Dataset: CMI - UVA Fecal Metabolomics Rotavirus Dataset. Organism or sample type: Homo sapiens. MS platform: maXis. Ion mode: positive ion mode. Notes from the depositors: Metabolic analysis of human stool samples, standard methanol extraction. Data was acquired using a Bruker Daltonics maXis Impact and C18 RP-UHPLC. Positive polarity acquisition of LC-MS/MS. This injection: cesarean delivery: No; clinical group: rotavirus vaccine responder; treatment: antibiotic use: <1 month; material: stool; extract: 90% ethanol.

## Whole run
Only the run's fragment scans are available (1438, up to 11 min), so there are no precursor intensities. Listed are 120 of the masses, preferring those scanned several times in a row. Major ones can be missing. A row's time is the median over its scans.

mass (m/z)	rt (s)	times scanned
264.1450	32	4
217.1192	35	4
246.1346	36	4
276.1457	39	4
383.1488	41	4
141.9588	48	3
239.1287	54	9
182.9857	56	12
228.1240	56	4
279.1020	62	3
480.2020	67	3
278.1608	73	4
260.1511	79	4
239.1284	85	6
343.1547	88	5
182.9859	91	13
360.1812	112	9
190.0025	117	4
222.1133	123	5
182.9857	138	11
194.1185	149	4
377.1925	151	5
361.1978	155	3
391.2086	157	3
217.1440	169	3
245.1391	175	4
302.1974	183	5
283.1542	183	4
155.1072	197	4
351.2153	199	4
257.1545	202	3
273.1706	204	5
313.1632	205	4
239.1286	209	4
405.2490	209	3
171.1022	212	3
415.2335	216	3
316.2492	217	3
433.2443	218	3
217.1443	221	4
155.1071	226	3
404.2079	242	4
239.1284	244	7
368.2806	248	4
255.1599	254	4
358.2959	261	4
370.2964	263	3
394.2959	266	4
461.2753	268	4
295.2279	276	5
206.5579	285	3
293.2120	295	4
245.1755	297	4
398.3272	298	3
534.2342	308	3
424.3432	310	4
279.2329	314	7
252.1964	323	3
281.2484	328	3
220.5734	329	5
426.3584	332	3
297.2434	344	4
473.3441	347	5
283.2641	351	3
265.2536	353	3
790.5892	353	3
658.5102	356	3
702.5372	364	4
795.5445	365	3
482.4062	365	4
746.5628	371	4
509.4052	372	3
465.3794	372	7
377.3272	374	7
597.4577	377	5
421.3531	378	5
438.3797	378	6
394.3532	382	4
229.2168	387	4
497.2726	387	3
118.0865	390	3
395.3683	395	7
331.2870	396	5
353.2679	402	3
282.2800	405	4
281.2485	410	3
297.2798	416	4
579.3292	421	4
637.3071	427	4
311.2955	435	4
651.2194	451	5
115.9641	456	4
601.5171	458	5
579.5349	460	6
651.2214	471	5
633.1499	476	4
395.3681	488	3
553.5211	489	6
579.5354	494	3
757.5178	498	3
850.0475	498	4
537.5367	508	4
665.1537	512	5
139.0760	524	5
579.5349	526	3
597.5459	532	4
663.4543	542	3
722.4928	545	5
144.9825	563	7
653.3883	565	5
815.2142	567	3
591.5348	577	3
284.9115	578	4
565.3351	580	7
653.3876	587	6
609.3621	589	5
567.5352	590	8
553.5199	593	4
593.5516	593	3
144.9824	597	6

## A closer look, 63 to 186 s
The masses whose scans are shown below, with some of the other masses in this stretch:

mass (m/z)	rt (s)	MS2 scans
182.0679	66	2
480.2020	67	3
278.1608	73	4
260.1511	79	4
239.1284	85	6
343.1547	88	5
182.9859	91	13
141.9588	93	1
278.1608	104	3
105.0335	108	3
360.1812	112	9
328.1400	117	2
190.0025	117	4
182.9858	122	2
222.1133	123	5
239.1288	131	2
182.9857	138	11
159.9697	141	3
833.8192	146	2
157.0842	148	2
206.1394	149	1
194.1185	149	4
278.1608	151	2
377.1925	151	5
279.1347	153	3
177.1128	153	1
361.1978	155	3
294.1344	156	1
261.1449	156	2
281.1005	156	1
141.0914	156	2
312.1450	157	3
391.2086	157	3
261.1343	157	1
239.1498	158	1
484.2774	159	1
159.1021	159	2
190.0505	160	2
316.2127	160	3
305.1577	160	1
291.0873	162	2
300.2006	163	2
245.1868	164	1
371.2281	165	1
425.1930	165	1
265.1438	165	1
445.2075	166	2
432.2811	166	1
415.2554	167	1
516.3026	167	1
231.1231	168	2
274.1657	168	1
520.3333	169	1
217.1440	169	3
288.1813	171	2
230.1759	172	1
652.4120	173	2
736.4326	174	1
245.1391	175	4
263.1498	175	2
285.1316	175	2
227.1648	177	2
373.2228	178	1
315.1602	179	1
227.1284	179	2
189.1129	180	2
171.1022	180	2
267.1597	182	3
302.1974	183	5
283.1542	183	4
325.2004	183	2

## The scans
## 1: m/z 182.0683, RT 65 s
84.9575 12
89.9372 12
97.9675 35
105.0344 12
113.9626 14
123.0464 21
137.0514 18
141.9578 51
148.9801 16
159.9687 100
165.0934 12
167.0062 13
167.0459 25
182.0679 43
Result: Unknown.

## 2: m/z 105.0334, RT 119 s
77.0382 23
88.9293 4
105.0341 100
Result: Composition C7H5O+; not identified further. May be an in-source fragment. Estimated probability 0.93.
Annotated peaks:
- 105.0341 precursor
- 77.0382 C6H5+ (CO lost)

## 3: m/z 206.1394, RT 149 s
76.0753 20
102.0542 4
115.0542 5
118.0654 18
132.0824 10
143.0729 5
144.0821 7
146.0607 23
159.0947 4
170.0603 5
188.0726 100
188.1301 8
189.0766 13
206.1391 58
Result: Composition C9H20NO4+; not identified further. Some main peaks are unassigned, so the spectrum may be mixed.

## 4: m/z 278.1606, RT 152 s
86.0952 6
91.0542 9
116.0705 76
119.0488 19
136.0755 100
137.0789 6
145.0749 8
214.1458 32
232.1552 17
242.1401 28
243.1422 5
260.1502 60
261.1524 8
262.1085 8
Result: C12H24NO6+; most likely C12H23NO6 as [M+H]+. No structure assigned. Estimated probability 0.93.
Annotated peaks:
- 260.1502 C12H22NO5+ (H2O lost)
- 232.1552 C11H22NO4+ (CH2O2 lost)
- 136.0755 C8H10NO+
- 119.0488 C8H7O+
- 116.0705 C5H10NO2+ (C7H14O4 lost)
- 91.0542 C7H7+

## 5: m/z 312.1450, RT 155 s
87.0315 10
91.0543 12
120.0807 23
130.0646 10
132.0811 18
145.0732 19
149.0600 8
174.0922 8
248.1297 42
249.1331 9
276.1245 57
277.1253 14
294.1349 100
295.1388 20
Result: C15H22NO6+; most likely C15H21NO6 as [M+H]+. No structure assigned. Estimated probability 0.99.
Annotated peaks:
- 294.1349 C15H20NO5+ (H2O lost)
- 174.0922 C11H12NO+ (C4H10O5 lost)
- 149.0600 C9H9O2+ (C6H13NO4 lost)
- 132.0811 C9H10N+ (C6H12O6 lost)
- 130.0646 C9H8N+ (C6H14O6 lost)
- 120.0807 C8H10N+ (C7H12O6 lost)
- 91.0543 C7H7+
Possible structures for C15H21NO6 [M+H]+ (probability):
- CC1OC(O)(CNC(Cc2ccccc2)C(=O)O)C(O)C1O (in silico) (13%)
- other (87%)

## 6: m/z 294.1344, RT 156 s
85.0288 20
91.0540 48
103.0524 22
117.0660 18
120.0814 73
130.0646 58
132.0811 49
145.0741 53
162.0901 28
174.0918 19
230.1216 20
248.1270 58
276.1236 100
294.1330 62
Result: Elutes with scan 5, and the two masses fit one molecule, C15H21NO6, as [M+H]+ there and [M+H-H2O]+ here. The ion is then C15H20NO5+.
Annotated peaks:
- 294.1330 precursor
- 276.1236 C15H18NO4+ (H2O lost)
- 174.0918 C11H12NO+ (C4H8O4 lost)
- 132.0811 C9H10N+ (C6H10O5 lost)
- 130.0646 C9H8N+ (C6H12O5 lost)
- 120.0814 C8H10N+ (C7H10O5 lost)
- 91.0540 C7H7+
- 85.0288 C4H5O2+

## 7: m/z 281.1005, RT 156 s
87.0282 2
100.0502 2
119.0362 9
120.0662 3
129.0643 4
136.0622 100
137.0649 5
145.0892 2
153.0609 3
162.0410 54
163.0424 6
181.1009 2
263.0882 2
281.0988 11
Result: [M+H]+ of C10H12N6O4; best candidate, uncertain: 3-hydroxy-2-(7H-purin-6-ylcarbamoylamino)butanoic acid, CC(O)C(NC(=O)Nc1ncnc2nc[nH]c12)C(=O)O. Estimated probability 0.62.
Annotated peaks:
- 281.0988 precursor
- 162.0410 C6H4N5O+ (C4H9NO3 lost)
- 136.0622 C5H6N5+ (C5H7NO4 lost)
- 119.0362 C5H3N4+ (C5H10N2O4 lost)
Possible structures for C10H12N6O4 [M+H]+ (probability):
- 3-hydroxy-2-(7H-purin-6-ylcarbamoylamino)butanoic acid, CC(O)C(NC(=O)Nc1ncnc2nc[nH]c12)C(=O)O (62%)
- other (38%)

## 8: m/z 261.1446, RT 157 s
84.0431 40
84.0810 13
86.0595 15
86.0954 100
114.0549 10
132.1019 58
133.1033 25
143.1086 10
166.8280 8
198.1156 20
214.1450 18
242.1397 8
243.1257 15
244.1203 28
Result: Best ion formula, uncertain: C11H21N2O5+.

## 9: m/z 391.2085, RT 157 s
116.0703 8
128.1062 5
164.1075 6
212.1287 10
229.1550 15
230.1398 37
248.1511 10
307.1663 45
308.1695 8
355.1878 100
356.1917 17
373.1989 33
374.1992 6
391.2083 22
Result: C17H31N2O8+; most likely C17H30N2O8 as [M+H]+. No structure assigned. Estimated probability 0.91. Likely class: Carboxylic acids and derivatives.
Annotated peaks:
- 391.2083 precursor
- 373.1989 C17H29N2O7+ (H2O lost)
- 355.1878 C17H27N2O6+ (2 H2O lost)
- 307.1663 C16H23N2O4+
- 230.1398 C11H20NO4+ (C6H11NO4 lost)
- 229.1550 C11H21N2O3+ (C6H10O5 lost)
- 212.1287 C11H18NO3+ (C6H13NO5 lost)
- 164.1075 C10H14NO+
- 128.1062 C7H14NO+
- 116.0703 C5H10NO2+
Possible structures for C17H30N2O8 [M+H]+ (probability):
- CC(C)CC(NCC(=O)C(O)C(O)C(O)CO)C(=O)N1CCCC1C(=O)O (in silico) (17%)
- CCC(C)C(NCC(=O)C(O)C(O)C(O)CO)C(=O)N1CCCC1C(=O)O (in silico) (3%)
- other (80%)

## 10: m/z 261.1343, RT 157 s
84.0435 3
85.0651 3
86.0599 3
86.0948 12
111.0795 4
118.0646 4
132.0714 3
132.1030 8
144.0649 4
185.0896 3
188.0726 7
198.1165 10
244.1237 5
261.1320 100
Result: Fragments with one fitting formula: 118.0646 C8H8N+, 86.0599 C4H8NO+, 85.0651 C5H9O+.

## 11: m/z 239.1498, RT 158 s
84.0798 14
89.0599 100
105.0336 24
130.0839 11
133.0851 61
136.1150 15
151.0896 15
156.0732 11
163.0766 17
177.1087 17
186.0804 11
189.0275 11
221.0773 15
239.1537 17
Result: Fragments with one fitting formula: 89.0599 C4H9O2+. Often a marker: 89.0599 (polyethylene glycol unit); isomers are possible.

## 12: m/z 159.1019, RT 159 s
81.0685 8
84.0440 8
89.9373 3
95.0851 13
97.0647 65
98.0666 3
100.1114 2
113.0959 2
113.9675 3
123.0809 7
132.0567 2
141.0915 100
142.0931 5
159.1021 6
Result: C8H15O3+; most likely C8H14O3 as [M+H]+. No structure assigned. Estimated probability 0.97.
Annotated peaks:
- 159.1021 precursor
- 141.0915 C8H13O2+ (H2O lost)
- 123.0809 C8H11O+ (2 H2O lost)
- 97.0647 C6H9O+ (C2H6O2 lost)
- 95.0851 C7H11+ (CH2O2 + H2O lost)
Possible structures for C8H14O3 [M+H]+ (probability):
- 7-keto-n-caprylic acid, CC(=O)CCCCCC(=O)O (10%)
- other (90%)

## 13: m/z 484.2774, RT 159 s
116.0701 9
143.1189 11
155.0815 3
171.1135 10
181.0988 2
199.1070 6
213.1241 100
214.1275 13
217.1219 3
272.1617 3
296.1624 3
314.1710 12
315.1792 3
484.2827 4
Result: C22H38N5O7+; most likely C22H37N5O7 as [M+H]+. No structure assigned. Estimated probability 0.97.
Annotated peaks:
- 484.2827 precursor
- 314.1710 C14H24N3O5+ (C8H14N2O2 lost)
- 213.1241 C10H17N2O3+
- 171.1135 C8H15N2O2+
- 143.1189 C7H15N2O+
- 116.0701 C5H10NO2+

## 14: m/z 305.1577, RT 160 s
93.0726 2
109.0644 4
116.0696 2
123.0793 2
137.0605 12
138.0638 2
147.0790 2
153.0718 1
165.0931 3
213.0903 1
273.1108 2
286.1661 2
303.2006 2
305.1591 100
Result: Fragments with one fitting formula: 137.0605 C8H9O2+.

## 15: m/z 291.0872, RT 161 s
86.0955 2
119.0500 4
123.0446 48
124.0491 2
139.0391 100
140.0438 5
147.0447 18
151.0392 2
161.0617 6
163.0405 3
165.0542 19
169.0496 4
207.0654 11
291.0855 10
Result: Neutral formula C15H14O6 ([M+H]+); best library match epicatechin, SMILES Oc1cc(O)c2c(c1)OC(c1ccc(O)c(O)c1)C(O)C2. Ambiguous: 3`,4,4`,5,7-Pentahydroxyflavan (Oc1cc(O)c2c(c1)OC(c1ccc(O)c(O)c1)CC2O) fits too. (Flavonoids).
Annotated peaks:
- 291.0855 precursor
- 207.0654 C11H11O4+ (C4H4O2 lost)
- 169.0496 C8H9O4+ (C7H6O2 lost)
- 165.0542 C9H9O3+ (C6H6O3 lost)
- 151.0392 C8H7O3+ (C7H8O3 lost)
- 147.0447 C9H7O2+ (C6H8O4 lost)
- 139.0391 C7H7O3+ (C8H8O3 lost)
- 123.0446 C7H7O2+ (C8H8O4 lost)
- 119.0500 C8H7O+ (C7H8O5 lost)

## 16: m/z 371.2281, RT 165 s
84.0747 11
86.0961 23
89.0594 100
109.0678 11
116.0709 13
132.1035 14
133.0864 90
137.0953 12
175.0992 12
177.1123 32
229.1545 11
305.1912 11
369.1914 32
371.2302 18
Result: Fragments with one fitting formula: 133.0864 C6H13O3+, 116.0709 C5H10NO2+, 89.0594 C4H9O2+, 86.0961 C5H12N+. Often a marker: 133.0864 (polyethylene glycol unit), 89.0594 (polyethylene glycol unit), 86.0961 (leucine or isoleucine immonium); isomers are possible.

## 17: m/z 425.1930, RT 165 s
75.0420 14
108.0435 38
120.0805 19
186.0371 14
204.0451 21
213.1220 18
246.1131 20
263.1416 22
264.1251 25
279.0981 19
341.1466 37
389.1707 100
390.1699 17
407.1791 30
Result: C20H29N2O8+; most likely C20H28N2O8 as [M+H]+. No structure assigned. Estimated probability 0.91. Likely class: Carboxylic acids and derivatives.
Annotated peaks:
- 389.1707 C20H25N2O6+ (2 H2O lost)
- 341.1466 C16H23NO7+•
- 279.0981 C13H15N2O5+ (C7H14O3 lost)
- 264.1251 C17H16N2O+•
- 246.1131 C14H16NO3+ (C6H13NO5 lost)
- 120.0805 C8H10N+
- 108.0435 C6H6NO+
Possible structures for C20H28N2O8 [M+H]+ (probability):
- O=C(CNC(Cc1ccccc1)C(=O)N1CCCC1C(=O)O)C(O)C(O)C(O)CO (in silico) (11%)
- O=C(O)C1CCCN1C(=O)C(Cc1ccccc1)NCC1(O)OC(CO)C(O)C1O (in silico) (4%)
- other (85%)

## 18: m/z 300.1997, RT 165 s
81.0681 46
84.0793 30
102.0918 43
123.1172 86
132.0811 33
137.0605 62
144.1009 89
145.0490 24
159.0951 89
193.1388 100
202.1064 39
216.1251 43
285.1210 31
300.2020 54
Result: Fragments with one fitting formula: 123.1172 C9H15+, 102.0918 C5H12NO+.

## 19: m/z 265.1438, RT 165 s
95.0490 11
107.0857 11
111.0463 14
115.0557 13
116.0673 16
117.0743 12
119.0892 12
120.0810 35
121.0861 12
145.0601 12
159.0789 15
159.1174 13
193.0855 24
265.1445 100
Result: Fragments with one fitting formula: 159.1174 C12H15+, 120.0810 C8H10N+, 107.0857 C8H11+, 95.0490 C6H7O+. Often a marker: 120.0810 (phenylalanine immonium); isomers are possible.

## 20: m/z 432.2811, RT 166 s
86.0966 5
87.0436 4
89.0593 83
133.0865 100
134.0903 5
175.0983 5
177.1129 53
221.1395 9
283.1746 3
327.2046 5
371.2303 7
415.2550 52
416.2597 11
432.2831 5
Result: [M+NH4]+ of C18H38O10, probably Nonaethylene glycol, OCCOCCOCCOCCOCCOCCOCCOCCOCCO. Estimated probability 0.86. Likely class: Organooxygen compounds.
Annotated peaks:
- 432.2831 precursor
- 415.2550 C18H39O10+ (NH3 lost)
- 221.1395 C10H21O5+ (*CCOCCOCCOCCOCCO)
- 177.1129 C8H17O4+ (*CCOCCOCCOCCO)
- 133.0865 C6H13O3+ (*CCOCCOCCO)
- 89.0593 C4H9O2+ (*CCOCCO)
- 87.0436 C4H7O2+
Possible structures for C18H38O10 [M+NH4]+ (probability):
- Nonaethylene glycol, OCCOCCOCCOCCOCCOCCOCCOCCOCCO (86%)
- other (14%)

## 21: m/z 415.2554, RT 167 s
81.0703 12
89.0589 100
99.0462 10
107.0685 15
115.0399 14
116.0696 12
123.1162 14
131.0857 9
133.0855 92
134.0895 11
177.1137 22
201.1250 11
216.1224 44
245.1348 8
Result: Elutes with scan 20, and together they fit one molecule, C18H38O10, as [M+NH4]+ there and [M+H]+ here. [M+H]+ of C18H38O10, probably Nonaethylene glycol, OCCOCCOCCOCCOCCOCCOCCOCCOCCO. Estimated probability 0.82. Likely class: Organooxygen compounds.
Annotated peaks:
- 133.0855 C6H13O3+ (*CCOCCOCCO)
- 131.0857 C10H11+
- 123.1162 C9H15+
- 115.0399 C5H7O3+
- 89.0589 C4H9O2+ (*CCOCCO)
- 81.0703 C6H9+
Possible structures for C18H38O10 [M+H]+ (probability):
- Nonaethylene glycol, OCCOCCOCCOCCOCCOCCOCCOCCOCCO (82%)
- OCCOCCOCCOCC(COCCO)COCCOCCOCCO (4%)
- COCOCOCCCOCOCCCOCOCCCOCCOCCO (4%)
- other (10%)

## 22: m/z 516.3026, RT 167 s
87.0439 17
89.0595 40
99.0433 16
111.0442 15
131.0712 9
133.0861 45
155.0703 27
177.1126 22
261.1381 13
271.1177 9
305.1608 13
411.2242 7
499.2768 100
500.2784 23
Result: C22H46NO12+; most likely C22H42O12 as [M+NH4]+. No structure assigned. Estimated probability 0.80.
Annotated peaks:
- 499.2768 C22H43O12+ (NH3 lost)
- 411.2242 C18H35O10+ (C4H11NO2 lost)
- 271.1177 C13H19O6+
- 177.1126 C8H17O4+
- 155.0703 C8H11O3+
- 133.0861 C6H13O3+
- 131.0712 C6H11O3+
- 111.0442 C6H7O2+
- 99.0433 C5H7O2+
- 89.0595 C4H9O2+
- 87.0439 C4H7O2+
Possible structures for C22H42O12 [M+NH4]+ (probability):
- OCCOCCOCCOCCOC1COC2C(OCCOCCOCCOCCO)COC12 (46%)
- O=C(CCCCC(=O)OCCOCCOCCOCCO)OCCOCCOCCOCCO (7%)
- other (47%)

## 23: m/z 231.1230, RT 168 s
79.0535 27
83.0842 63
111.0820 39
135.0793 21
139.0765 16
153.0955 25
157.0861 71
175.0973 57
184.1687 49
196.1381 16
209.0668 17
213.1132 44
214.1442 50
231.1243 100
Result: Composition C11H19O5+; not identified further.

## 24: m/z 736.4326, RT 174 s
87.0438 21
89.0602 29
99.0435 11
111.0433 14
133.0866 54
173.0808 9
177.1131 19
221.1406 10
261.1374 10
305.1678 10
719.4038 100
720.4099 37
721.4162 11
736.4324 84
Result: Best ion formula, uncertain: C32H66NO17+.

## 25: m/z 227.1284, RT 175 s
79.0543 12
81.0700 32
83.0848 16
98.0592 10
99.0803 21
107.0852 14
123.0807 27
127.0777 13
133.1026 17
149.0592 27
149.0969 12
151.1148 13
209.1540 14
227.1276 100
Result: Composition C12H19O4+; not identified further.

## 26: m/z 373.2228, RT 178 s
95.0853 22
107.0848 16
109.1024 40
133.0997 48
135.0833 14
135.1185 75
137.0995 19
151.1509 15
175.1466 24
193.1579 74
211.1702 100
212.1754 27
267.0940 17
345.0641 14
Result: Composition C19H33O7+; not identified further. A better scan would help confirm this.

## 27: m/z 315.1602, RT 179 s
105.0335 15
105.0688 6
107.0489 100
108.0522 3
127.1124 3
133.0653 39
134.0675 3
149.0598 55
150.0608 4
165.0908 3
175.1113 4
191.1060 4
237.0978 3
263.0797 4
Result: [M+H]+ of C19H22O4; probably Platyphyllonol, O=C(CCc1ccc(O)cc1)CC(O)CCc1ccc(O)cc1 or a near isomer. Estimated probability 0.82. Likely class: Diarylheptanoids.
Annotated peaks:
- 149.0598 C9H9O2+ (C10H14O2 lost)
- 133.0653 C9H9O+ (C10H14O3 lost)
- 107.0489 C7H7O+
- 105.0335 C7H5O+
Possible structures for C19H22O4 [M+H]+ (probability):
- Platyphyllonol, O=C(CCc1ccc(O)cc1)CC(O)CCc1ccc(O)cc1 (36%)
- other (64%)

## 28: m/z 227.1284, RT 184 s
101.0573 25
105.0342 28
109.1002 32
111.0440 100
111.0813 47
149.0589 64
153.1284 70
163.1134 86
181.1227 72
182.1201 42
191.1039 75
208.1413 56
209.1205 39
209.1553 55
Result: Composition C12H19O4+; not identified further.

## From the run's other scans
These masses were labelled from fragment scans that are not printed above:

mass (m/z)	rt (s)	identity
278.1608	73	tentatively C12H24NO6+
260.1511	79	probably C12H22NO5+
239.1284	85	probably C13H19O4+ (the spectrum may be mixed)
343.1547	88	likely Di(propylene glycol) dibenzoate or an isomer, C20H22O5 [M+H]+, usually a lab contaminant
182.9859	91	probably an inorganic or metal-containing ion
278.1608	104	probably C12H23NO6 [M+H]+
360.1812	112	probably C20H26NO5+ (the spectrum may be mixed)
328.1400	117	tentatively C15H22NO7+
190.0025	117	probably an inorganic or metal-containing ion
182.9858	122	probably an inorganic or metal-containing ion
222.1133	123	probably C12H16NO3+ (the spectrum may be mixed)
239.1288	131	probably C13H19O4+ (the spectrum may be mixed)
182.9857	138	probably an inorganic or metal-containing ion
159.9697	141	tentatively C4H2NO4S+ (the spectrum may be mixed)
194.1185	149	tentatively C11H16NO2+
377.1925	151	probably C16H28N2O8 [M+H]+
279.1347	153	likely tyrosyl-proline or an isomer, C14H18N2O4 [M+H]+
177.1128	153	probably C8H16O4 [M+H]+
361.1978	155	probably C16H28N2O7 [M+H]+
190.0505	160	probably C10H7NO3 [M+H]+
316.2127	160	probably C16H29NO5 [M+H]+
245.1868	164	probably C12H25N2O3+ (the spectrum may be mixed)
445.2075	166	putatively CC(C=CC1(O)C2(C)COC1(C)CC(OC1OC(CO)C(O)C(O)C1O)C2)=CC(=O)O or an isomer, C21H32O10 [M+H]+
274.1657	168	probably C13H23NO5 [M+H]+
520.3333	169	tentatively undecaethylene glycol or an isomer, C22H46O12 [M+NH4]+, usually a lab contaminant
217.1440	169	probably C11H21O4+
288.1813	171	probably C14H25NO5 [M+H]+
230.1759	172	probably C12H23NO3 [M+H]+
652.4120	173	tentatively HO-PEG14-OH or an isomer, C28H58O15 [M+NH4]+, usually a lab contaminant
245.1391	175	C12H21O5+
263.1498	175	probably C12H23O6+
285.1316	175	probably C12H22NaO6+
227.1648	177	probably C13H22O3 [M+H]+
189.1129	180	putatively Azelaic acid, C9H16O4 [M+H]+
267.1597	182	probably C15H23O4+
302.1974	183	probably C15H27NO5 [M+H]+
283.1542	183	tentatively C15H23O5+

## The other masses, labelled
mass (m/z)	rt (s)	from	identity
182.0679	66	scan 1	unknown
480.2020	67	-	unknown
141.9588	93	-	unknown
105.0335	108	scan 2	probably C7H5O+
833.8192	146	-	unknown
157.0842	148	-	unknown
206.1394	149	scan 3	probably C9H20NO4+ (the spectrum may be mixed)
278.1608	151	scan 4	probably C12H23NO6 [M+H]+
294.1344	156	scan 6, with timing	probably [M+H-H2O]+ of the molecule that gives 312.1450 (C15H21NO6)
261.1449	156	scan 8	tentatively C11H21N2O5+
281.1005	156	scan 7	tentatively 3-hydroxy-2-(7H-purin-6-ylcarbamoylamino)butanoic acid, C10H12N6O4 [M+H]+
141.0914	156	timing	probably [M+H-H2O]+ of the molecule that gives 159.1021 (C8H14O3)
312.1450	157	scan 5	probably C15H21NO6 [M+H]+
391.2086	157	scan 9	probably C17H30N2O8 [M+H]+
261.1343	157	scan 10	unknown
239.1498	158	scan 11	unknown
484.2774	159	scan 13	probably C22H37N5O7 [M+H]+
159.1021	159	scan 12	probably C8H14O3 [M+H]+
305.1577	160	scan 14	unknown
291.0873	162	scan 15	putatively epicatechin or an isomer, C15H14O6 [M+H]+
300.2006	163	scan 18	unknown
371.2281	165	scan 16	unknown
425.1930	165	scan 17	probably C20H28N2O8 [M+H]+
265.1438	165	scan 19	unknown
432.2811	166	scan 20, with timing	probably [M+NH4]+ of the molecule that gives 415.2554 (likely Nonaethylene glycol), usually a lab contaminant
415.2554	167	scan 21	likely Nonaethylene glycol, C18H38O10 [M+H]+, usually a lab contaminant
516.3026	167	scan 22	probably C22H42O12 [M+NH4]+
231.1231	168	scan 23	probably C11H19O5+
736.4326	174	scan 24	tentatively C32H66NO17+
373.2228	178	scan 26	probably C19H33O7+
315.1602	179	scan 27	likely Platyphyllonol or an isomer, C19H22O4 [M+H]+
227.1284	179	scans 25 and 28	probably C12H19O4+
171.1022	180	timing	probably [M+H-H2O]+ of the molecule that gives 189.1129 (putatively Azelaic acid)
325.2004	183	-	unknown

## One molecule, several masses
- At 157 s, 2 masses probably come from one molecule, C15H21NO6: 312.1450 [M+H]+ and 294.1344 [M+H-H2O]+.
- At 159 s, 2 masses probably come from one molecule, C8H14O3: 159.1021 [M+H]+ and 141.0914 [M+H-H2O]+.
- At 167 s, 2 masses probably come from one molecule, likely Nonaethylene glycol (C18H38O10), usually a lab contaminant: 415.2554 [M+H]+ and 432.2811 [M+NH4]+.
- At 180 s, 2 masses probably come from one molecule, putatively Azelaic acid (C9H16O4): 189.1129 [M+H]+ and 171.1022 [M+H-H2O]+.